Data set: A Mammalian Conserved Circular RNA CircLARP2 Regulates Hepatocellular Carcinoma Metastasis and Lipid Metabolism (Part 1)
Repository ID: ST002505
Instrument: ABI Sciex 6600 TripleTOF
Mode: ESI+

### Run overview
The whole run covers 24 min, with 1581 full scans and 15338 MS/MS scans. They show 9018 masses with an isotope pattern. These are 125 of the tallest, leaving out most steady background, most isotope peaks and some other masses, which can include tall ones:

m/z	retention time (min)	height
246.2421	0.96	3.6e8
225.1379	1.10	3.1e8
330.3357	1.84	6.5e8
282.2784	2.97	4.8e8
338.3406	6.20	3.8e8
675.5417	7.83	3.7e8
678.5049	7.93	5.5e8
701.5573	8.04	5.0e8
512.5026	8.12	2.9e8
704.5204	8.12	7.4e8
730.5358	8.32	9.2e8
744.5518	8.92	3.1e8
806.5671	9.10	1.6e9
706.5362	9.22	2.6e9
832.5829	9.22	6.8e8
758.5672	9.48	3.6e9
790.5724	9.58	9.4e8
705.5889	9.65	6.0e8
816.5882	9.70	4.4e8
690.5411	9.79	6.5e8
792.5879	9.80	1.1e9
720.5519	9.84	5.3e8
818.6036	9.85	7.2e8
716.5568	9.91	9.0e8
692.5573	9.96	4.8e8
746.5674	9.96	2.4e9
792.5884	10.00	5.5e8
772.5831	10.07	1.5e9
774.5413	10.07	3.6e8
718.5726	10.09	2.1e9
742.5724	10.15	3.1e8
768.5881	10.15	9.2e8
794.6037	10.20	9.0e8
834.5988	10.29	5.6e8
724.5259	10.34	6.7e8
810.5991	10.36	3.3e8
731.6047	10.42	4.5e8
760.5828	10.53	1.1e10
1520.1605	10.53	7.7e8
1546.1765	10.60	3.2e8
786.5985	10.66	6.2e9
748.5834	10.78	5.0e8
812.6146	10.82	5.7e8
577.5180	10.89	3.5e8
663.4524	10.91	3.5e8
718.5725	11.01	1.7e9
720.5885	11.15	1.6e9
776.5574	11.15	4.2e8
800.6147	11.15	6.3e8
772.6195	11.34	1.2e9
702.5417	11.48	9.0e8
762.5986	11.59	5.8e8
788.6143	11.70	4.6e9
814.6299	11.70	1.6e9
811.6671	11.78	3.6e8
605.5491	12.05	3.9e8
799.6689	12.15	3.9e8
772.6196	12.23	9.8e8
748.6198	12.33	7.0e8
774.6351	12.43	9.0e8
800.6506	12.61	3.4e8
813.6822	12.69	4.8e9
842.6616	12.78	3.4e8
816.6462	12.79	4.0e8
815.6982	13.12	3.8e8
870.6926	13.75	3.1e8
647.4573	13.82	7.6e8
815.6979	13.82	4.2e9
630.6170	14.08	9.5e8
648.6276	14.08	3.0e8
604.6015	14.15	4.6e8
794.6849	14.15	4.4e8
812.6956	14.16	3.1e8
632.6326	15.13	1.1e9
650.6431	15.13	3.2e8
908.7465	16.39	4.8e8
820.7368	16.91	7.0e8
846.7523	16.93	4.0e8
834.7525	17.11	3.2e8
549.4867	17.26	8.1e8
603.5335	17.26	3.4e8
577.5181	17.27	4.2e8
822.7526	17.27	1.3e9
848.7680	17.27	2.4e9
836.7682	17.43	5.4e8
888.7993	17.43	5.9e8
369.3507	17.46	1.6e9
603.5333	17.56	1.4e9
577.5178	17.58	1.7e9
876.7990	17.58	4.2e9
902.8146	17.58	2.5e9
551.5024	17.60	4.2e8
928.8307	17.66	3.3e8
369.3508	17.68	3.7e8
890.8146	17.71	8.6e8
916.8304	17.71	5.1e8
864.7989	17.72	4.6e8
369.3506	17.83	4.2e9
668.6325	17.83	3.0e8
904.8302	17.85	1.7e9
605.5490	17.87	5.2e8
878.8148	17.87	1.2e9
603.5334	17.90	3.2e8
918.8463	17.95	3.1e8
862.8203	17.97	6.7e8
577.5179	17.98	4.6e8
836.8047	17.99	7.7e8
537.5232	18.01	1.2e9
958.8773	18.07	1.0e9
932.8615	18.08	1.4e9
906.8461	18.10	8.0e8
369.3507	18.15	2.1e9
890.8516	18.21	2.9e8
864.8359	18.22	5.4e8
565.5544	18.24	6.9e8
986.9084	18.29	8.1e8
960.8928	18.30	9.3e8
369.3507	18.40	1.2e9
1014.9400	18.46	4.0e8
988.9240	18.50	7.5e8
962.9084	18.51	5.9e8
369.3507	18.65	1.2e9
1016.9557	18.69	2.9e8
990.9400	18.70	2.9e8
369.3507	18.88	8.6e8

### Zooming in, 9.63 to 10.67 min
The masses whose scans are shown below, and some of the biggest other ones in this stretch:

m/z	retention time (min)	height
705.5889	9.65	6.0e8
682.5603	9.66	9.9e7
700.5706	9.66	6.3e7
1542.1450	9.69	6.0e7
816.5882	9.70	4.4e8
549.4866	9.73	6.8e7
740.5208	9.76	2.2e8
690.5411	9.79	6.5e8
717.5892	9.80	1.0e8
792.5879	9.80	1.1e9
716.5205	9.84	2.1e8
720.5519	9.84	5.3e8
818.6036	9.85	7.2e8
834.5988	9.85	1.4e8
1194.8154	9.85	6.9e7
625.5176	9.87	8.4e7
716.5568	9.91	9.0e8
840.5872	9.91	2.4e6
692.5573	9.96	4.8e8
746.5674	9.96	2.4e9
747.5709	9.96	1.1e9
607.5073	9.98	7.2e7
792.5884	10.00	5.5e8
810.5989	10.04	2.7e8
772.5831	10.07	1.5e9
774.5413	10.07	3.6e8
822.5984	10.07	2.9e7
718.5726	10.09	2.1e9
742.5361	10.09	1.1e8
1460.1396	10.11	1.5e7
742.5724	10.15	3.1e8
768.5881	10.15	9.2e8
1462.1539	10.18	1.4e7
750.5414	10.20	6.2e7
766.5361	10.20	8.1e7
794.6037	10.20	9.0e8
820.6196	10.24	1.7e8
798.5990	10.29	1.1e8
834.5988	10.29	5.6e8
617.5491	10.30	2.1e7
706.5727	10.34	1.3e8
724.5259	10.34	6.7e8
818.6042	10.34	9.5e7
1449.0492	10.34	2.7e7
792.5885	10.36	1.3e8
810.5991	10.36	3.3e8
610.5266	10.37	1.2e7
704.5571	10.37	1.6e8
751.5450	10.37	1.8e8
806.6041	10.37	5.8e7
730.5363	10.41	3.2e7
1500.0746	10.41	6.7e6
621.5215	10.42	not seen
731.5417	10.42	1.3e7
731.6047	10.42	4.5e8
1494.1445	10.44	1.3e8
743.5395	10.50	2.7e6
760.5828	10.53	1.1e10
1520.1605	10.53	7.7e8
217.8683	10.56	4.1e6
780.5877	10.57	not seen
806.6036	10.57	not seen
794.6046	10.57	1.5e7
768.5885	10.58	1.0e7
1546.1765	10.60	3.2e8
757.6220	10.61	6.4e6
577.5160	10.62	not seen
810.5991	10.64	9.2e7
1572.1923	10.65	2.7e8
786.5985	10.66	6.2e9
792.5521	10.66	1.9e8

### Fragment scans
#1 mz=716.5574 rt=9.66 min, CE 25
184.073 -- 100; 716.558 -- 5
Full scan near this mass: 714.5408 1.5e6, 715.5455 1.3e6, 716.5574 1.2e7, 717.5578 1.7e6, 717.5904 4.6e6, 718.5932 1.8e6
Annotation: Ion C40H79NO7P+, likely [M+H]+ of C40H78NO7P; structure open. Estimated probability 0.95. Class: Glycerophospholipids.
Peaks:
m/z 184.073 C5H15NO4P+
m/z 716.558 C40H79NO7P+ precursor

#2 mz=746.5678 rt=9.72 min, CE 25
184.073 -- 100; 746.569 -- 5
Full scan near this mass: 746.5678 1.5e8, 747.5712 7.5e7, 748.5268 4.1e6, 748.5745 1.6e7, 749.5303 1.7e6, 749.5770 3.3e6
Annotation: Ion C41H81NO8P+, likely [M+H]+ of C41H80NO8P; structure open. Estimated probability 0.92. Class: Glycerophospholipids.
Peaks:
m/z 184.073 C5H15NO4P+
m/z 746.569 C41H81NO8P+ precursor

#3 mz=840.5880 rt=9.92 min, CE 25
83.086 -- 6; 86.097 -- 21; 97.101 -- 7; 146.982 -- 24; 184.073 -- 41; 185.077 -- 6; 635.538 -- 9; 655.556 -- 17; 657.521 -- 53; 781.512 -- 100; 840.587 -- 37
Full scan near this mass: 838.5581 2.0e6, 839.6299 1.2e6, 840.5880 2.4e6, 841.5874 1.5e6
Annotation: Tentative composition C48H84NNaO7P+. Estimated probability 0.81. Class: Glycerophospholipids.
Peaks:
m/z 83.086 C6H11+
m/z 86.097 C5H12N+
m/z 97.101 C7H13+
m/z 146.982 C2H5NaO4P+
m/z 840.587 C48H84NNaO7P+ precursor

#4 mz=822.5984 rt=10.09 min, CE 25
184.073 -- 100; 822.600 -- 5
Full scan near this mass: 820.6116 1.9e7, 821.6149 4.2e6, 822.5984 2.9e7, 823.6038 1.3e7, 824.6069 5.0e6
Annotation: Ion C47H85NO8P+, likely [M+H]+ of C47H84NO8P; structure open. Estimated probability 0.90. Class: Glycerophospholipids.
Peaks:
m/z 184.073 C5H15NO4P+
m/z 822.600 C47H85NO8P+ precursor

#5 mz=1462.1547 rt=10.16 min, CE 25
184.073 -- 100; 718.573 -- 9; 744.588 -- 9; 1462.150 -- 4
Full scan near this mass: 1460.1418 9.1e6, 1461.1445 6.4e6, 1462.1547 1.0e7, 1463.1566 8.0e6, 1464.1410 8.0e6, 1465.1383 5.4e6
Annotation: Tentatively the lipid PC O-32:0 (C40H82NO7P, [2M+Na]+). Another ion of the same compound would help confirm this. Estimated probability 0.55.

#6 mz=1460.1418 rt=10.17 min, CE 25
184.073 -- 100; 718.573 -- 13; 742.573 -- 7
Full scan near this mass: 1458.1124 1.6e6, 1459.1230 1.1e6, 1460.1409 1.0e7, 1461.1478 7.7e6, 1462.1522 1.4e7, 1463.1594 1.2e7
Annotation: Tentative composition C82H161N2O14P2+.
Peaks:
m/z 184.073 C5H15NO4P+

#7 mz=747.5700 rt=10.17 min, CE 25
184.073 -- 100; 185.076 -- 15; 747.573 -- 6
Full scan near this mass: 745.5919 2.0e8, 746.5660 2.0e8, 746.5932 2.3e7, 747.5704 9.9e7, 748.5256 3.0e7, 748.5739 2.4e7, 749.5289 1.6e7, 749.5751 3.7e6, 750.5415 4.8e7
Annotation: Probably PC 33:1, C41H80NO8P, as [M+H]+. What was isolated is the M+1 isotope of that ion. Estimated probability 0.86.

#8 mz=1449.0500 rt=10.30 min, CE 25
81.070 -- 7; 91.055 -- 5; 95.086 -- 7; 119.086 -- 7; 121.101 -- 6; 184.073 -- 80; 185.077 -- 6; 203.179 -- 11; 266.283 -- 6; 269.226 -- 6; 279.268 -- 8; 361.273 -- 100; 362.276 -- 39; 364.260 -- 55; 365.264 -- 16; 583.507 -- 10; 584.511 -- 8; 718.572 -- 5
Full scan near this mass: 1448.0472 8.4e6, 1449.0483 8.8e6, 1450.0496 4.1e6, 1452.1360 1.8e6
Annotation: Fragments with one fitting formula: 121.101 C9H13+, 119.086 C9H11+, 95.086 C7H11+, 91.055 C7H7+, 81.070 C6H9+. Formula: undetermined. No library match.

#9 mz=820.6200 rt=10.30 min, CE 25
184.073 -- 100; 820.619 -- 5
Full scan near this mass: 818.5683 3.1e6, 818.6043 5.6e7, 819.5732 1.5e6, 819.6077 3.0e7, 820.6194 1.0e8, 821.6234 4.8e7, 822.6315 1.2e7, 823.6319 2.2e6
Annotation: Ion C48H87NO7P+, likely [M+H]+ of C48H86NO7P; structure open. Estimated probability 0.85.
Peaks:
m/z 184.073 C5H15NO4P+
m/z 820.619 C48H87NO7P+ precursor

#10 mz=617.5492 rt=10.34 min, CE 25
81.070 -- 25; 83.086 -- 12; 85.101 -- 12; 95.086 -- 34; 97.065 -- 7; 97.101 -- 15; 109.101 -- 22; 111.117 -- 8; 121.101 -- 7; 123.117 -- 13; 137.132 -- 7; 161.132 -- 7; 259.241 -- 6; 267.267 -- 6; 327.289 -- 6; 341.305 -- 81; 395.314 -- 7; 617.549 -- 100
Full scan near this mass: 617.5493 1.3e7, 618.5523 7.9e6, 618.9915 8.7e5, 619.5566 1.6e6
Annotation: Tentative composition C40H73O4+.
Peaks:
m/z 81.070 C6H9+
m/z 83.086 C6H11+
m/z 85.101 C6H13+
m/z 95.086 C7H11+
m/z 97.065 C6H9O+
m/z 97.101 C7H13+
m/z 109.101 C8H13+
m/z 111.117 C8H15+
m/z 121.101 C9H13+
m/z 123.117 C9H15+
m/z 137.132 C10H17+
m/z 161.132 C12H17+
m/z 259.241 C19H31+
m/z 327.289 C20H39O3+
m/z 341.305 C21H41O3+
m/z 617.549 C40H73O4+ precursor

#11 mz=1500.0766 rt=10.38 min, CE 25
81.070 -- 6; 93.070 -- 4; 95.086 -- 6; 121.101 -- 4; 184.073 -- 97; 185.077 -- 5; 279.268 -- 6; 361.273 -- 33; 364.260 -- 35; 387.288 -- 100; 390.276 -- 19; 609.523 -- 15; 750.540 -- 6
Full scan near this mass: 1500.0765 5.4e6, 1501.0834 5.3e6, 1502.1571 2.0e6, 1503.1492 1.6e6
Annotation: Probably PE O-38:6, C43H76NO7P, as [2M+H]+. Another ion of the same compound would help confirm this. Estimated probability 0.73.
Peaks:
m/z 81.070 C6H9+
m/z 93.070 C7H9+
m/z 95.086 C7H11+
m/z 121.101 C9H13+
m/z 184.073 C5H15NO4P+
m/z 279.268 C19H35O+
m/z 361.273 C23H37O3+
m/z 364.260 C18H39NO4P+
m/z 387.288 C25H39O3+
m/z 390.276 C20H41NO4P+

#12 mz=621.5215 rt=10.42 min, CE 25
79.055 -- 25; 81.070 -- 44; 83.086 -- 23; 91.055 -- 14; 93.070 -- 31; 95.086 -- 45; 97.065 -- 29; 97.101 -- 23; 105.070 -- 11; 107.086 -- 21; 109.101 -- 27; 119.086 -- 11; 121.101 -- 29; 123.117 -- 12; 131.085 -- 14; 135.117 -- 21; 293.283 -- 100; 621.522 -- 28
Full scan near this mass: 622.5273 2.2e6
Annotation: Tentative composition C42H69O3+. Another ion of the same compound would help confirm this. Estimated probability 0.52.
Peaks:
m/z 79.055 C6H7+
m/z 81.070 C6H9+
m/z 83.086 C6H11+
m/z 91.055 C7H7+
m/z 93.070 C7H9+
m/z 95.086 C7H11+
m/z 97.065 C6H9O+
m/z 97.101 C7H13+
m/z 105.070 C8H9+
m/z 107.086 C8H11+
m/z 109.101 C8H13+
m/z 119.086 C9H11+
m/z 121.101 C9H13+
m/z 123.117 C9H15+
m/z 131.085 C10H11+
m/z 135.117 C10H15+
m/z 293.283 C20H37O+
m/z 621.522 C42H69O3+ precursor

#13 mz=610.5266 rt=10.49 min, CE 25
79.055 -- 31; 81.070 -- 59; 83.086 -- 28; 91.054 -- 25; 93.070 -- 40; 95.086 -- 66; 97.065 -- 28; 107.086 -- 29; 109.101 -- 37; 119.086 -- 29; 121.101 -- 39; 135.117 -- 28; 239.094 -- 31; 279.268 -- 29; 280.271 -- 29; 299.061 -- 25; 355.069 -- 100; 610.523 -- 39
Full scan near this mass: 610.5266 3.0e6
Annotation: Fragments with one fitting formula: 135.117 C10H15+, 121.101 C9H13+, 119.086 C9H11+, 109.101 C8H13+, 107.086 C8H11+, 97.065 C6H9O+, 95.086 C7H11+, 93.070 C7H9+, 91.054 C7H7+, 83.086 C6H11+, 81.070 C6H9+, 79.055 C6H7+. Formula: undetermined. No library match.

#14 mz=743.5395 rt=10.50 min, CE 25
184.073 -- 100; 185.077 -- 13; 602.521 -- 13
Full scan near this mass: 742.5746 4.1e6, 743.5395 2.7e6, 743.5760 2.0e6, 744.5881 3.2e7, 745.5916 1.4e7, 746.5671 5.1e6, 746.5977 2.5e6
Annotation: Tentative composition C41H77NO8P+. What was isolated is the M+1 isotope of that ion. Estimated probability 0.90.

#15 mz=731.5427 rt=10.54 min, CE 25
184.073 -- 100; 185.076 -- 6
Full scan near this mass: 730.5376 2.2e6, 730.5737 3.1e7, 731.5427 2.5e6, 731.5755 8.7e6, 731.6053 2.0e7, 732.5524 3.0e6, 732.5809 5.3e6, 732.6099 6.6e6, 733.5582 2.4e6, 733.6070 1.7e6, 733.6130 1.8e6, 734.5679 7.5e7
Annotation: The ion is C40H77NO8P+. Estimated probability 0.96. Class: Glycerophospholipids. What was isolated is the M+1 isotope of that ion. The spectrum may be mixed.

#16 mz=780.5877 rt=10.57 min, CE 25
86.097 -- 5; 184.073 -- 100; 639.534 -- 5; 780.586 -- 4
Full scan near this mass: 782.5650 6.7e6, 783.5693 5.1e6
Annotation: The ion is C45H83NO7P+. Estimated probability 0.99. Class: Glycerophospholipids.
Peaks:
m/z 86.097 C5H12N+
m/z 184.073 C5H15NO4P+
m/z 780.586 C45H83NO7P+ precursor

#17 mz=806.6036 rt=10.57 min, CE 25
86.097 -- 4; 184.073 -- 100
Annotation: Ion C47H85NO7P+, likely [M+H]+ of C47H84NO7P; structure open. Estimated probability 0.98. Class: Glycerophospholipids.
Peaks:
m/z 86.097 C5H12N+
m/z 184.073 C5H15NO4P+

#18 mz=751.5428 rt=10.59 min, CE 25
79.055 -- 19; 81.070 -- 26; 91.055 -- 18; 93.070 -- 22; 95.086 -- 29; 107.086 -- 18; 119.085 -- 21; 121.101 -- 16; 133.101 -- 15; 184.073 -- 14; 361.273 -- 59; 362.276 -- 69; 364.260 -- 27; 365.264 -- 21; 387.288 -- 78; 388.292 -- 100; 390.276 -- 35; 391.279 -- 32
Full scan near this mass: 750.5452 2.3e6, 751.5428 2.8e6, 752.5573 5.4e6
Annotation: The ion is C43H77NO7P+. What was isolated is the M+1 isotope of that ion.

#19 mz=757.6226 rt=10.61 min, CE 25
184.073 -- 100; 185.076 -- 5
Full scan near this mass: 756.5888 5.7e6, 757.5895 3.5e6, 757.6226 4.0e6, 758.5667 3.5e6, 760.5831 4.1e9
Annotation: sphingomyelin; SM 38:2;O2; C43H85N2O6P; [M+H]+.
Peaks:
m/z 184.073 C5H15NO4P+

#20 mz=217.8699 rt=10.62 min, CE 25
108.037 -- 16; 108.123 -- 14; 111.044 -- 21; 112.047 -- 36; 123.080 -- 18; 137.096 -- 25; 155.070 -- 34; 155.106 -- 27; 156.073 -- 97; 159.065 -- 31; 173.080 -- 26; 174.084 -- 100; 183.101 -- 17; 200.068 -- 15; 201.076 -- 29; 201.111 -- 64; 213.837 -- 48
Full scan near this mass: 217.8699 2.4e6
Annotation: Formula: undetermined. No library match.

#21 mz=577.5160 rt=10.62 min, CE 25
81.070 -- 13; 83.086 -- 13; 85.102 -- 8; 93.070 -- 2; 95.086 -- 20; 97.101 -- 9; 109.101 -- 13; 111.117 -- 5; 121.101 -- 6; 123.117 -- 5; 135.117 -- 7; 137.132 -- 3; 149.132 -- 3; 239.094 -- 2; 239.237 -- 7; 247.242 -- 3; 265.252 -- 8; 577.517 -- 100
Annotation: The ion is C37H69O4+. Estimated probability 1.00.
Peaks:
m/z 81.070 C6H9+
m/z 83.086 C6H11+
m/z 85.102 C6H13+
m/z 93.070 C7H9+
m/z 95.086 C7H11+
m/z 97.101 C7H13+
m/z 109.101 C8H13+
m/z 111.117 C8H15+
m/z 121.101 C9H13+
m/z 123.117 C9H15+
m/z 135.117 C10H15+
m/z 137.132 C10H17+
m/z 149.132 C11H17+
m/z 239.237 C16H31O+
m/z 247.242 C18H31+
m/z 265.252 C18H33O+
m/z 577.517 C37H69O4+ precursor

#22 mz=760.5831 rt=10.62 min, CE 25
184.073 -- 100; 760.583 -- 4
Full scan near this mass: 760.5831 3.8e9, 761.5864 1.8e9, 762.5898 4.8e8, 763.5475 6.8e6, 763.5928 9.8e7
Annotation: Ion C42H83NO8P+, likely [M+H]+ of C42H82NO8P; structure open. Estimated probability 0.94. Class: Glycerophospholipids.
Peaks:
m/z 184.073 C5H15NO4P+
m/z 760.583 C42H83NO8P+ precursor

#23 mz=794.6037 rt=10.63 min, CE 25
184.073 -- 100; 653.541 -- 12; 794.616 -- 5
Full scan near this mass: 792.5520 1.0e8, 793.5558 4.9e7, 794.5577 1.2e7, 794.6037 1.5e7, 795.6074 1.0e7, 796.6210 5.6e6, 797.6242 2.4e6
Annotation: Lipid: PC O-38:5 (C46H84NO7P, [M+H]+).
Peaks:
m/z 184.073 C5H15NO4P+
m/z 794.616 C46H85NO7P+ precursor

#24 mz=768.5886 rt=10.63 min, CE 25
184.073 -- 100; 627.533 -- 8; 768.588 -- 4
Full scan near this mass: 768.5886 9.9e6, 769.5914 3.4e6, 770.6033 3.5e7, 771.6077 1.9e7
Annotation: Lipid: PC O-36:4 (C44H82NO7P, [M+H]+).
Peaks:
m/z 184.073 C5H15NO4P+
m/z 627.533 C41H71O4+
m/z 768.588 C44H83NO7P+ precursor

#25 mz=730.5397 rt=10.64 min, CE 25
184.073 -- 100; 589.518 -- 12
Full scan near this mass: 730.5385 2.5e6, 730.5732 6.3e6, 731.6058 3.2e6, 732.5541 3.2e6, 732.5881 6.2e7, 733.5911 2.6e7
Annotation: The ion is C40H77NO8P+. Estimated probability 0.99. Class: Glycerophospholipids.
Peaks:
m/z 184.073 C5H15NO4P+
m/z 589.518 C38H69O4+

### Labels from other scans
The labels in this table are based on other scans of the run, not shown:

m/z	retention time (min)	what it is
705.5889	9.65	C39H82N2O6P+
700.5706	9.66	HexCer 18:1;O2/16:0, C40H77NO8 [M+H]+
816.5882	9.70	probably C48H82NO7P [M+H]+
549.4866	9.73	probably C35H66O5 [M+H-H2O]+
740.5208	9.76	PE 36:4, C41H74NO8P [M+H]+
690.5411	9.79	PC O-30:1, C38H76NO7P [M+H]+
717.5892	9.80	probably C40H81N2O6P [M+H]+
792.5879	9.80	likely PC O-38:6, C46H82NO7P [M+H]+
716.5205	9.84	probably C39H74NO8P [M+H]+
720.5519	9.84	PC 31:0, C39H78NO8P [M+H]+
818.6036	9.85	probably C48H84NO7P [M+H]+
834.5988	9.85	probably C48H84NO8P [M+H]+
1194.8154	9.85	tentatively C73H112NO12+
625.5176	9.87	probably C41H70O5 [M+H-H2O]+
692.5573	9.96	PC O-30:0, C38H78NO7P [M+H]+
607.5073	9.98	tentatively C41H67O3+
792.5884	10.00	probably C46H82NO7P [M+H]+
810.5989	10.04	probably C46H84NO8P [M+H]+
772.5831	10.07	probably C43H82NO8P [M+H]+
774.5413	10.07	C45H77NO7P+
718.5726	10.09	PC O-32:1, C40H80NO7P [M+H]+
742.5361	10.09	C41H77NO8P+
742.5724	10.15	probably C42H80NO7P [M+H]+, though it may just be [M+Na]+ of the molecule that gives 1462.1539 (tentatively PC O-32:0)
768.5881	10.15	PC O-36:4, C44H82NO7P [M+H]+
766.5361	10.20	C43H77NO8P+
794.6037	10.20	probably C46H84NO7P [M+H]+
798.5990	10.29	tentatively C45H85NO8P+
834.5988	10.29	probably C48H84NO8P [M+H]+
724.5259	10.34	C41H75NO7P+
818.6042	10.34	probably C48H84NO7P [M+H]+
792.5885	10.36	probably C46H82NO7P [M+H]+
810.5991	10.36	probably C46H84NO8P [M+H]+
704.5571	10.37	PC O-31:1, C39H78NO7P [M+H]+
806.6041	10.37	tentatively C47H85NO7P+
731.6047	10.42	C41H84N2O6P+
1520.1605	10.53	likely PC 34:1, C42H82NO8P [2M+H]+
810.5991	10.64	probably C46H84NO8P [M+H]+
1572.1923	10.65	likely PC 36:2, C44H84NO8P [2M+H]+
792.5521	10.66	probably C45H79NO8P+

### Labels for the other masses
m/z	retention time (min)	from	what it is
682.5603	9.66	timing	probably [M+H-H2O]+ of the molecule that gives 700.5706 (HexCer 18:1;O2/16:0)
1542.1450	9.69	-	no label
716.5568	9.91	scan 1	probably C40H78NO7P [M+H]+
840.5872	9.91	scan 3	tentatively C48H84NNaO7P+
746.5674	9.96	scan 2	probably C41H80NO8P [M+H]+
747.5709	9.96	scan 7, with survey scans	probably an isotope peak of 746.5674
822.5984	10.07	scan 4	probably C47H84NO8P [M+H]+
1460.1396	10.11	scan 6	tentatively C82H161N2O14P2+
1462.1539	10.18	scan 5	tentatively PC O-32:0, C40H82NO7P [2M+Na]+
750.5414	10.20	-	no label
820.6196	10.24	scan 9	probably C48H86NO7P [M+H]+
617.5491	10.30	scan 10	tentatively C40H73O4+
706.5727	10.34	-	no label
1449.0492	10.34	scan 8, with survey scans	probably an isotope peak of 1448.0452
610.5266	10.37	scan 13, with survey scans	probably an isotope peak of 609.5230
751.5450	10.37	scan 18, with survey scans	probably an isotope peak of 750.5415
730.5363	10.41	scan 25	C40H77NO8P+
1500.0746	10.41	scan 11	likely PE O-38:6, C43H76NO7P [2M+H]+
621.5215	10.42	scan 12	tentatively C42H69O3+ (not in the survey scan, so doubtful)
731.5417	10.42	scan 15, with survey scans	probably an isotope peak of 730.5363
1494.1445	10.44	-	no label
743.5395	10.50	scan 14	perhaps an isotope peak of C41H77NO8P+
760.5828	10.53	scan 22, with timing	probably [M+H]+ of the molecule that gives 1520.1605 (likely PC 34:1)
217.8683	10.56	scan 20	no label
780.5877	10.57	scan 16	C45H83NO7P+ (not in the survey scan, so doubtful)
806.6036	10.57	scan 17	probably C47H84NO7P [M+H]+ (not in the survey scan, so doubtful)
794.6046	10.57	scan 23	PC O-38:5, C46H84NO7P [M+H]+
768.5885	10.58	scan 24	PC O-36:4, C44H82NO7P [M+H]+
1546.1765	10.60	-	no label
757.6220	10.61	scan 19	SM 38:2;O2, C43H85N2O6P [M+H]+
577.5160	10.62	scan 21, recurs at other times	C37H69O4+ (not in the survey scan, so doubtful) (perhaps background, or a peak's tail)
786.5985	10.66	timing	probably [M+H]+ of the molecule that gives 1572.1923 (likely PC 36:2)

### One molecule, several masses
- At 9.66 min, 2 masses probably come from one molecule, HexCer 18:1;O2/16:0 (C40H77NO8): 700.5706 [M+H]+ and 682.5603 [M+H-H2O]+.
- At 10.53 min, 2 masses probably come from one molecule, likely PC 34:1 (C42H82NO8P): 1520.1605 [2M+H]+ and 760.5828 [M+H]+.
- At 10.65 min, 2 masses probably come from one molecule, likely PC 36:2 (C44H84NO8P): 1572.1923 [2M+H]+ and 786.5985 [M+H]+.